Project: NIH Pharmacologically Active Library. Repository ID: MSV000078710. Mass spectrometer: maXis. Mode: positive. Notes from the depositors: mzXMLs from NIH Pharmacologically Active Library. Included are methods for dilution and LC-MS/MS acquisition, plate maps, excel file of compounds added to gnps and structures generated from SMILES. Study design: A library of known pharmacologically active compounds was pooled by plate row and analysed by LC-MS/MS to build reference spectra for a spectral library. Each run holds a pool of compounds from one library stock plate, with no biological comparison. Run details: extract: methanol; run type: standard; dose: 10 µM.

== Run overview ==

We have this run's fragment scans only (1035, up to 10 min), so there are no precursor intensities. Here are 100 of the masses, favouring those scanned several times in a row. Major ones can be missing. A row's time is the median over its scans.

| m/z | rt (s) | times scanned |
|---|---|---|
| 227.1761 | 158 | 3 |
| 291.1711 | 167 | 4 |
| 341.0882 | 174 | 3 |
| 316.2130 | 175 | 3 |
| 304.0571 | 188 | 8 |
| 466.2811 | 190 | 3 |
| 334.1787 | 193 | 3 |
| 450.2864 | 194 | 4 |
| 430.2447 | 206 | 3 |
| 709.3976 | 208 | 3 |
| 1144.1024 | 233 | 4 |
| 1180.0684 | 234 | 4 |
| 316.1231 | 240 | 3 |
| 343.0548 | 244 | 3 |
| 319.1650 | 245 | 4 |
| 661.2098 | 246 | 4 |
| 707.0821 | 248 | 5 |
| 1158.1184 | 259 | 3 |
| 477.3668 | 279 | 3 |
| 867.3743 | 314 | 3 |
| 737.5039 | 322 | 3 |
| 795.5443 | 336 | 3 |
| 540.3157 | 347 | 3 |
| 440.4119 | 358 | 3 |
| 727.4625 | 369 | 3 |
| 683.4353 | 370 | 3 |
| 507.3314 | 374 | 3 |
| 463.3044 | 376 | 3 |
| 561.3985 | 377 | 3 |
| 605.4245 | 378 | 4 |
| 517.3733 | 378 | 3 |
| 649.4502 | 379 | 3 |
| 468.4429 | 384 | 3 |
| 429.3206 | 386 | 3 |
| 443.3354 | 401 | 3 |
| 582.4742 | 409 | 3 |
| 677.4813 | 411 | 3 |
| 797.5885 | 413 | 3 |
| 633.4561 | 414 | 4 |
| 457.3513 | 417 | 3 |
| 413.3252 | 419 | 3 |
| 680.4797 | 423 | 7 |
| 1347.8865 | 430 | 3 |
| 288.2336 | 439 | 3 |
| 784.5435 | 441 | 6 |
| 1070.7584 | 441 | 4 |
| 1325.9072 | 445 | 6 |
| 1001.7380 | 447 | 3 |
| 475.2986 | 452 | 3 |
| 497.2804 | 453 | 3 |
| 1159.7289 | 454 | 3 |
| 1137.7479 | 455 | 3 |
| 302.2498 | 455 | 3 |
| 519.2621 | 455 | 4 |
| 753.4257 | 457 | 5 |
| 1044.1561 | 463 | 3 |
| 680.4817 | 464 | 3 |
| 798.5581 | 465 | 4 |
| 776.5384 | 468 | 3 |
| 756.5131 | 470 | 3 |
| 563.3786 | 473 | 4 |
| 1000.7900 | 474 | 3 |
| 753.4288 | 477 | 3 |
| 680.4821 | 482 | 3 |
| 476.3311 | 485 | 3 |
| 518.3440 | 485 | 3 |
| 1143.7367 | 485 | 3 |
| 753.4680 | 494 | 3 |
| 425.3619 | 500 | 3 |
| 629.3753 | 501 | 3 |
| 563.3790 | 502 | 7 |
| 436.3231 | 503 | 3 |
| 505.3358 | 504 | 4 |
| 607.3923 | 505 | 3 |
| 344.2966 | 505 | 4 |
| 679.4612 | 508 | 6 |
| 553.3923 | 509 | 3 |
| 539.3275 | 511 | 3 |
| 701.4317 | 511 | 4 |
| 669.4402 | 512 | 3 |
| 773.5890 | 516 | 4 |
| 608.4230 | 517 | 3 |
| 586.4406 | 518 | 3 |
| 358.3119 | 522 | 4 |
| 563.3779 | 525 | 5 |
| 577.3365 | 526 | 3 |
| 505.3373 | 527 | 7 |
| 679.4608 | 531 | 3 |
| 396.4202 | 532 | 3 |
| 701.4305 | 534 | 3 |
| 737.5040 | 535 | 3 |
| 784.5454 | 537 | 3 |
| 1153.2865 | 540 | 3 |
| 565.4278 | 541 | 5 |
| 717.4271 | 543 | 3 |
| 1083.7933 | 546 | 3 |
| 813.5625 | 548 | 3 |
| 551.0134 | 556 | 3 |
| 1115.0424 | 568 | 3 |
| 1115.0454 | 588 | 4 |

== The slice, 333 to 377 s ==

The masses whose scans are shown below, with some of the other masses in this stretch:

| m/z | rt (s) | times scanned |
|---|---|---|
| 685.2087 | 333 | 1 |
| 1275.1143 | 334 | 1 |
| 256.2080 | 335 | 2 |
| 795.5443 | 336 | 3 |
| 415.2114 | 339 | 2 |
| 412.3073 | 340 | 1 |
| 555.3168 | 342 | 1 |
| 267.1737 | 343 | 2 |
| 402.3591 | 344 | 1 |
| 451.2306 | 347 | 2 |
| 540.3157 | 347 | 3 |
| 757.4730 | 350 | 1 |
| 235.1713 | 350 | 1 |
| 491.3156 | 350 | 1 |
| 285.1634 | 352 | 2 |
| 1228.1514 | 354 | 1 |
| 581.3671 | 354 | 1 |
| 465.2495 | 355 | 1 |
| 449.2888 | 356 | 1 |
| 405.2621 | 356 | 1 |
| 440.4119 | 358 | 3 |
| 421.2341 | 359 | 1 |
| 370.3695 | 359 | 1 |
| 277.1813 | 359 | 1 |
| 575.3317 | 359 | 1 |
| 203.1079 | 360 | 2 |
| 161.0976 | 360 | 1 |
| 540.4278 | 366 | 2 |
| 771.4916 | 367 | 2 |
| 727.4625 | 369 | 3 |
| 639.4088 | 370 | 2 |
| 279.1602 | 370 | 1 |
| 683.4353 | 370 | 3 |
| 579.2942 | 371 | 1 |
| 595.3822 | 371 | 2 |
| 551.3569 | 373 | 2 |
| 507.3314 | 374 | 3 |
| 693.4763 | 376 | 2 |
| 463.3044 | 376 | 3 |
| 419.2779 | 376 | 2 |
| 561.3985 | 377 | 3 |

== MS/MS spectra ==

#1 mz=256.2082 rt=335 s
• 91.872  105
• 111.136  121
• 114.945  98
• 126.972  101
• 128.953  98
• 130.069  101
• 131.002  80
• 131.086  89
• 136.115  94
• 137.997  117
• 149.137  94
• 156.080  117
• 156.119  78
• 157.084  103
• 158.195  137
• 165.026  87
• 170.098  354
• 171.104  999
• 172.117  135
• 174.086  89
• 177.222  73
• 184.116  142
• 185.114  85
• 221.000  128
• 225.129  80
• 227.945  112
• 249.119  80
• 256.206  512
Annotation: Best ion formula, uncertain: C18H26N+. A better scan would help confirm this. Much of the strong signal is not assigned to this ion.

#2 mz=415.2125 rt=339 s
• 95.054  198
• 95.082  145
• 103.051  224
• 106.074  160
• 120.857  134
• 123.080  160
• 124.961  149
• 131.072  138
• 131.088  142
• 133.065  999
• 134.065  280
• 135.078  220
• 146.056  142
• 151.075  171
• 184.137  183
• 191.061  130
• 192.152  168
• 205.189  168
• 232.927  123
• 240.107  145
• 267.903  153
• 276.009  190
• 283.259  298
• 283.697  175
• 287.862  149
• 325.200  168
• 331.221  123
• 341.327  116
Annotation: Best ion formula, uncertain: C24H31O6+. A better scan would help confirm this. Much of the strong signal is not assigned to this ion.

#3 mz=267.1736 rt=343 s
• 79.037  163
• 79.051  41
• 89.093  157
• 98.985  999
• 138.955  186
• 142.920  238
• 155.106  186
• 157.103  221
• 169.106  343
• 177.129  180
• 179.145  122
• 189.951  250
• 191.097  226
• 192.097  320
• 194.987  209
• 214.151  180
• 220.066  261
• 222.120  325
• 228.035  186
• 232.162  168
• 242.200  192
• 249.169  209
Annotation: Best ion formula, uncertain: C12H28O4P+. A better scan would help confirm this. Much of the strong signal is not assigned to this ion.

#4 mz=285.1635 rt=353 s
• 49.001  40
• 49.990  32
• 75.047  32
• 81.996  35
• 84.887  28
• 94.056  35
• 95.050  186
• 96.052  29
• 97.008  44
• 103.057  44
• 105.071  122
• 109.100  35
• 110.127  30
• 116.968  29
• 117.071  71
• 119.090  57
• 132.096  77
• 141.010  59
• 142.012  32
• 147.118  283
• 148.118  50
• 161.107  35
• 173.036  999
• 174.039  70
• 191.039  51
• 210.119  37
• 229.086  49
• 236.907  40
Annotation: Ion C15H26O3P+, likely [M+H]+ of C15H25O3P; structure open. (p = 0.88). Class: Benzene and substituted derivatives. A better scan would help confirm this.
Peak assignments: m/z 173.036 C7H10O3P+; m/z 147.118 C11H15+; m/z 117.071 C9H9+; m/z 105.071 C8H9+

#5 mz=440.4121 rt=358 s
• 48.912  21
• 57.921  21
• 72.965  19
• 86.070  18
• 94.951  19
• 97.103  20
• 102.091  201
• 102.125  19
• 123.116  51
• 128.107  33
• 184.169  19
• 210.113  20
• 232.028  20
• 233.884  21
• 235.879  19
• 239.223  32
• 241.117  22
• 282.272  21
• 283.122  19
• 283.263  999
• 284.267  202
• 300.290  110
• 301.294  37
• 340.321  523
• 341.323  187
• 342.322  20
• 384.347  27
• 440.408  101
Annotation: Ion C27H54NO3+, likely [M+H]+ of C27H53NO3; structure open. (p = 0.95). Class: Fatty Acyls.
Peak assignments: m/z 440.408 C27H54NO3+ (precursor); m/z 340.321 C21H42NO2+; m/z 300.290 C18H38NO2+; m/z 283.263 C18H35O2+; m/z 123.116 C9H15+; m/z 102.091 C5H12NO+
Possible structures for C27H53NO3 [M+H]+ (probability): 0.21 CCCCCCCCCCCCCCCC(=O)OCCN1C(C)(C)CC(O)CC1(C)C (in silico); 0.79 other

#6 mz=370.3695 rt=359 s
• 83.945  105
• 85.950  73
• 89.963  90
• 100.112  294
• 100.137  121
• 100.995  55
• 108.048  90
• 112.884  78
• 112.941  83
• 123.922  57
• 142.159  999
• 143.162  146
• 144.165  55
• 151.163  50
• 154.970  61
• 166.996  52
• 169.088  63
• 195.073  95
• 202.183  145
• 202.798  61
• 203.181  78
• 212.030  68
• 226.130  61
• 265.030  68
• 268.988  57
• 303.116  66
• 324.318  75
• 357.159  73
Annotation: Best ion formula, uncertain: C23H48NO2+. (p = 0.58).
Peak assignments: m/z 203.181 C15H23+; m/z 142.159 C9H20N+; m/z 100.112 C6H14N+

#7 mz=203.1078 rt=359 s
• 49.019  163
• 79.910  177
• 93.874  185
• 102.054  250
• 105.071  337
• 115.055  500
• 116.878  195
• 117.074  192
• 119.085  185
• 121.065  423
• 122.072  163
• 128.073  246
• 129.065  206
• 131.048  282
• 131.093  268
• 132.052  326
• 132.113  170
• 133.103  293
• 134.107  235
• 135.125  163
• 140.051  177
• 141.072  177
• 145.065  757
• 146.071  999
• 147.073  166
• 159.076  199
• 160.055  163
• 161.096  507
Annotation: Best ion formula, uncertain: C13H15O2+. Much of the strong signal is not assigned to this ion.

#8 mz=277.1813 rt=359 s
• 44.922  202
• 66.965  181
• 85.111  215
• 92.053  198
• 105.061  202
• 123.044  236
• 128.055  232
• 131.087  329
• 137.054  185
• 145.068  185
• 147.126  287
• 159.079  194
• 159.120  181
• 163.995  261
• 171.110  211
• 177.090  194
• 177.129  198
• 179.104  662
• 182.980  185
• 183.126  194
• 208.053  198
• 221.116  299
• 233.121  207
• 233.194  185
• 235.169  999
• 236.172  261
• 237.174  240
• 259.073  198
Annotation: Best ion formula, uncertain: C17H25O3+. A better scan would help confirm this. Much of the strong signal is not assigned to this ion.

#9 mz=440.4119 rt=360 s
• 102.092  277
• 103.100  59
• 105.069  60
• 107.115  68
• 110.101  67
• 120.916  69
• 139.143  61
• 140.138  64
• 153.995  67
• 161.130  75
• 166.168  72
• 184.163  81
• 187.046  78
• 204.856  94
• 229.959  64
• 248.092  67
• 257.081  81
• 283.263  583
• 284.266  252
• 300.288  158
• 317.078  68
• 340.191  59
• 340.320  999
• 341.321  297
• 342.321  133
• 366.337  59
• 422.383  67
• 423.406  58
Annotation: Ion C27H54NO3+, likely [M+H]+ of C27H53NO3; structure open. A better scan would help confirm this. (p = 0.83).
Peak assignments: m/z 366.337 C23H44NO2+ (C4H10O lost); m/z 340.320 C21H42NO2+; m/z 300.288 C18H38NO2+; m/z 283.263 C18H35O2+; m/z 105.069 C8H9+; m/z 102.092 C5H12NO+
Possible structures for C27H53NO3 [M+H]+ (probability): 0.16 CCCCCCCCCCCCCCCC(=O)OCCN1C(C)(C)CC(O)CC1(C)C (in silico); 0.84 other

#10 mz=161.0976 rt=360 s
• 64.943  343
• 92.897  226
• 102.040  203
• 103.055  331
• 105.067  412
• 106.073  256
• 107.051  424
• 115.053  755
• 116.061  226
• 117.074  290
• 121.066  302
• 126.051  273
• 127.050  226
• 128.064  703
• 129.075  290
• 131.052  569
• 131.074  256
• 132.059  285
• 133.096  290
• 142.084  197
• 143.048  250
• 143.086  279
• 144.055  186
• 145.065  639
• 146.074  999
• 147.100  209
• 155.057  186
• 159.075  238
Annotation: Best ion formula, uncertain: C11H13O+. Much of the strong signal is not assigned to this ion.

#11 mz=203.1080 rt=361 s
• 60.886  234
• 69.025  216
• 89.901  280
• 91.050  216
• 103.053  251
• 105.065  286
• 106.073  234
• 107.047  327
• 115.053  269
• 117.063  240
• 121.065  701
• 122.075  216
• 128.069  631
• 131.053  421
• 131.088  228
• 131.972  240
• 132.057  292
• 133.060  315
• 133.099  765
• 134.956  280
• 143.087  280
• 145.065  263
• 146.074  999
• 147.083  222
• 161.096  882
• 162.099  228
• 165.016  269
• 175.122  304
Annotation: Best ion formula, uncertain: C13H15O2+. Much of the strong signal is not assigned to this ion.

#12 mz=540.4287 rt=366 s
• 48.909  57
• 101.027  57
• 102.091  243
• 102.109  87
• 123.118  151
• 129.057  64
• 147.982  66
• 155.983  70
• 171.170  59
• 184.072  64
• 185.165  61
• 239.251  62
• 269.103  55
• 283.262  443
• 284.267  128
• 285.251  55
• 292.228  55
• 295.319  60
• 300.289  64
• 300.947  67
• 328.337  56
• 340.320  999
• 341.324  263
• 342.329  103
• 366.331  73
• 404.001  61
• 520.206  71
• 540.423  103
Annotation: Ion C31H58NO6+, likely [M+H]+ of C31H57NO6; structure open. (p = 0.76). Class: Fatty Acyls.
Peak assignments: m/z 540.423 C31H58NO6+ (precursor); m/z 340.320 C21H42NO2+; m/z 300.289 C18H38NO2+; m/z 292.228 C18H30NO2+; m/z 283.262 C18H35O2+; m/z 269.103 C13H17O6+; m/z 123.118 C9H15+; m/z 102.091 C5H12NO+
Possible structures for C31H57NO6 [M+H]+ (probability): 0.23 CCCCCCCCCCCCCCCC(=O)OCCN1C(C)(C)CC(OC(=O)CCC(=O)O)CC1(C)C (in silico); 0.77 other

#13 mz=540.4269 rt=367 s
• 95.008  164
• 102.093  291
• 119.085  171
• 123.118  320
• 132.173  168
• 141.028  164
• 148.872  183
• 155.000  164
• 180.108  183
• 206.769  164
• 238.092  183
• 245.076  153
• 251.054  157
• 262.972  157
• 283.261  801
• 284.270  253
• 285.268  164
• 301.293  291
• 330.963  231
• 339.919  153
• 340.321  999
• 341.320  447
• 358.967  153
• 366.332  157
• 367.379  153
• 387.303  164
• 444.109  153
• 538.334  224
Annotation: Best ion formula, uncertain: C31H58NO6+. Much of the strong signal is not assigned to this ion.

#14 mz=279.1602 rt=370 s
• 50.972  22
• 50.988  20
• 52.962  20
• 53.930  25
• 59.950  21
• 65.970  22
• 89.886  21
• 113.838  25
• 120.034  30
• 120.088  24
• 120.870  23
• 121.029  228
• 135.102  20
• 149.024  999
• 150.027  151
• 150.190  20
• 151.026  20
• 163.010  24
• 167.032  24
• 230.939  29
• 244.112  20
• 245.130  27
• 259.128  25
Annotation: Best ion formula, uncertain: C16H23O4+. A better scan would help confirm this. (p = 0.79).
Peak assignments: m/z 149.024 C8H5O3+; m/z 121.029 C7H5O2+
Possible structures for C16H22O4 [M+H]+ (probability): 0.19 Dibutyl phthalate, CCCCOC(=O)c1ccccc1C(=O)OCCCC; 0.09 Octyl hydrogen phthalate, CCCCCCCCOC(=O)c1ccccc1C(=O)O; 0.03 Diisobutyl phthalate, CC(C)COC(=O)c1ccccc1C(=O)OCC(C)C; 0.69 other

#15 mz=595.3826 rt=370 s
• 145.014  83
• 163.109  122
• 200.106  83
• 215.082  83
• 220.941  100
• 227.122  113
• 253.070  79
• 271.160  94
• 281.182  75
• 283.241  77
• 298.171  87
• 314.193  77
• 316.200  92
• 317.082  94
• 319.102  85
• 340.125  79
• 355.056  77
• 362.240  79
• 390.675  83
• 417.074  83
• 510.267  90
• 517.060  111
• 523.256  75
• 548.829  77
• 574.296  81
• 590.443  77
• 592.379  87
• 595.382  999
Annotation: Best ion formula, uncertain: C33H55O9+. A better scan would help confirm this.

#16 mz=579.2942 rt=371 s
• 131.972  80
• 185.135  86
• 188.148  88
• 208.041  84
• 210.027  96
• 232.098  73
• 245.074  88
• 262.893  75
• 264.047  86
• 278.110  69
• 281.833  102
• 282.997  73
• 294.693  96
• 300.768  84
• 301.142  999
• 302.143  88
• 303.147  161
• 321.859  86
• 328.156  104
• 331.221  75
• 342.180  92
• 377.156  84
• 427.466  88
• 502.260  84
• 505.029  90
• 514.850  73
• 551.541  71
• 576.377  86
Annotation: Best ion formula, uncertain: C32H44NaO8+. A better scan would help confirm this. (p = 0.89).
Peak assignments: m/z 331.221 C19H32NaO3+

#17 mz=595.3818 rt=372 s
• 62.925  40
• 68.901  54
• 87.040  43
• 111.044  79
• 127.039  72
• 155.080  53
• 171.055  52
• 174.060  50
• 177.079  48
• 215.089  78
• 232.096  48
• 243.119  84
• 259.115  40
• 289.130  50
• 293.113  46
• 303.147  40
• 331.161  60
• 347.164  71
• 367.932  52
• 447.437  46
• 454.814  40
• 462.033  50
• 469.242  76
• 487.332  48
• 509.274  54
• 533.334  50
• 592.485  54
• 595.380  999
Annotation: Best ion formula, uncertain: C33H55O9+. A better scan would help confirm this.

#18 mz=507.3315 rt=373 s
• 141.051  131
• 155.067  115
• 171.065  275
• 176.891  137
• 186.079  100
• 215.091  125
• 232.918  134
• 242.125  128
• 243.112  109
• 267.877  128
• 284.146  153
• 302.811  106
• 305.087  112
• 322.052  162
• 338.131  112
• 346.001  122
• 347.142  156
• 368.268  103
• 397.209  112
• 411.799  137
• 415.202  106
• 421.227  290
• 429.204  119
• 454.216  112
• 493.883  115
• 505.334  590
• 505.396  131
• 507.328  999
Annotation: Best ion formula, uncertain: C29H47O7+. A better scan would help confirm this. Much of the strong signal is not assigned to this ion.

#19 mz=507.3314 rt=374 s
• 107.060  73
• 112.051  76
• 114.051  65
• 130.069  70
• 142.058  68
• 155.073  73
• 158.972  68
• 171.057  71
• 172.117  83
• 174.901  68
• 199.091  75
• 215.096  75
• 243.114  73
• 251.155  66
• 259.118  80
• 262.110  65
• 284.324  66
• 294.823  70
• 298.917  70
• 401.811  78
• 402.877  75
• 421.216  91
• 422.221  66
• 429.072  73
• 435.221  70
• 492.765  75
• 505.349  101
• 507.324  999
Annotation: Best ion formula, uncertain: C29H47O7+. A better scan would help confirm this.

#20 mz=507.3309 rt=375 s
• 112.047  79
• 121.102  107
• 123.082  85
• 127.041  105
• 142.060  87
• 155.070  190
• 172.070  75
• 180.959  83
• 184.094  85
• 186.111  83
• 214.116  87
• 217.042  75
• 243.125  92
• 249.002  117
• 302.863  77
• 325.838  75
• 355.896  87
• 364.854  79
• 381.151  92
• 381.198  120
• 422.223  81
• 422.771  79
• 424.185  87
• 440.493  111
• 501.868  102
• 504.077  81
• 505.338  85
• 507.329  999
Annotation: [M+H]+ of C29H46O7; probably CCCCCCCC(=O)OC1CCC2(C)OC2C(O)C2=C(C)C(=O)OC2(OC)CC(C)=CCCC1C or a near isomer.

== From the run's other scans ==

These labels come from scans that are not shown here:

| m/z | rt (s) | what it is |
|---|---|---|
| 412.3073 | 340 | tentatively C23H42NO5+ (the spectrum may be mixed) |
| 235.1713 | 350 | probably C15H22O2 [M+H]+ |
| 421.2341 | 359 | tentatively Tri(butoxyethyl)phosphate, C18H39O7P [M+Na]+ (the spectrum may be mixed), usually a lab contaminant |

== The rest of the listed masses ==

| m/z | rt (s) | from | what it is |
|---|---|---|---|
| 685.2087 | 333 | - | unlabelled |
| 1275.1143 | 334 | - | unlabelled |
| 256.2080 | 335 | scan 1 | tentatively C18H26N+ (the spectrum may be mixed) |
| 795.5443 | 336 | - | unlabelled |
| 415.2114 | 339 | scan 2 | tentatively C24H31O6+ (the spectrum may be mixed) |
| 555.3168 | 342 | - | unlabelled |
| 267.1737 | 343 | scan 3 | tentatively C12H28O4P+ (the spectrum may be mixed) |
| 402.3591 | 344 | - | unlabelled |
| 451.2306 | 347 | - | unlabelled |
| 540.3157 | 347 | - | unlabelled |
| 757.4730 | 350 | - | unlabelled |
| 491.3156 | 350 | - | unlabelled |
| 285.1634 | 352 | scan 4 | probably C15H25O3P [M+H]+ |
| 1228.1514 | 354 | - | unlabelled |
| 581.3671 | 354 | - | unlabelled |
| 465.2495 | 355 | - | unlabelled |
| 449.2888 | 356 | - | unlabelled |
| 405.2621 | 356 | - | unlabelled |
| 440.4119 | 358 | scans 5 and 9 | probably C27H53NO3 [M+H]+ |
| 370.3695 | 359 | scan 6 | tentatively C23H48NO2+ |
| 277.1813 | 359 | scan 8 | tentatively C17H25O3+ (the spectrum may be mixed) |
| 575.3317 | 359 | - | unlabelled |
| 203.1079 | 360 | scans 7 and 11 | tentatively C13H15O2+ (the spectrum may be mixed) |
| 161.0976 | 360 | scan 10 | tentatively C11H13O+ (the spectrum may be mixed) |
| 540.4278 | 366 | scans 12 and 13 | probably C31H57NO6 [M+H]+ |
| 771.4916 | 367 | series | likely a PEG-type polymer or detergent, in a series 44.026 Da apart in neutral mass |
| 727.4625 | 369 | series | likely a PEG-type polymer or detergent, in a series 44.026 Da apart in neutral mass |
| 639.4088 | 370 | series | likely a PEG-type polymer or detergent, in a series 44.026 Da apart in neutral mass |
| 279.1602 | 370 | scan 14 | tentatively C16H23O4+ |
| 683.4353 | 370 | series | likely a PEG-type polymer or detergent, in a series 44.026 Da apart in neutral mass |
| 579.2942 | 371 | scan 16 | tentatively C32H44NaO8+ |
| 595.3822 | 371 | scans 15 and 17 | tentatively C33H55O9+, in a PEG-type series, so probably a contaminant |
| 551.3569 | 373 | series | likely a PEG-type polymer or detergent, in a series 44.026 Da apart in neutral mass |
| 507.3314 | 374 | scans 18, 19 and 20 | likely CCCCCCCC(=O)OC1CCC2(C)OC2C(O)C2=C(C)C(=O)OC2(OC)CC(C)=CCCC1C or an isomer, C29H46O7 [M+H]+, though it lies in a PEG-type series |
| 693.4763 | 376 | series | likely a PEG-type polymer or detergent, in a series 44.026 Da apart in neutral mass |
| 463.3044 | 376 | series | likely a PEG-type polymer or detergent, in a series 44.026 Da apart in neutral mass |
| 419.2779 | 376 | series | likely a PEG-type polymer or detergent, in a series 44.026 Da apart in neutral mass |
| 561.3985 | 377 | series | likely a PEG-type polymer or detergent, in a series 44.026 Da apart in neutral mass |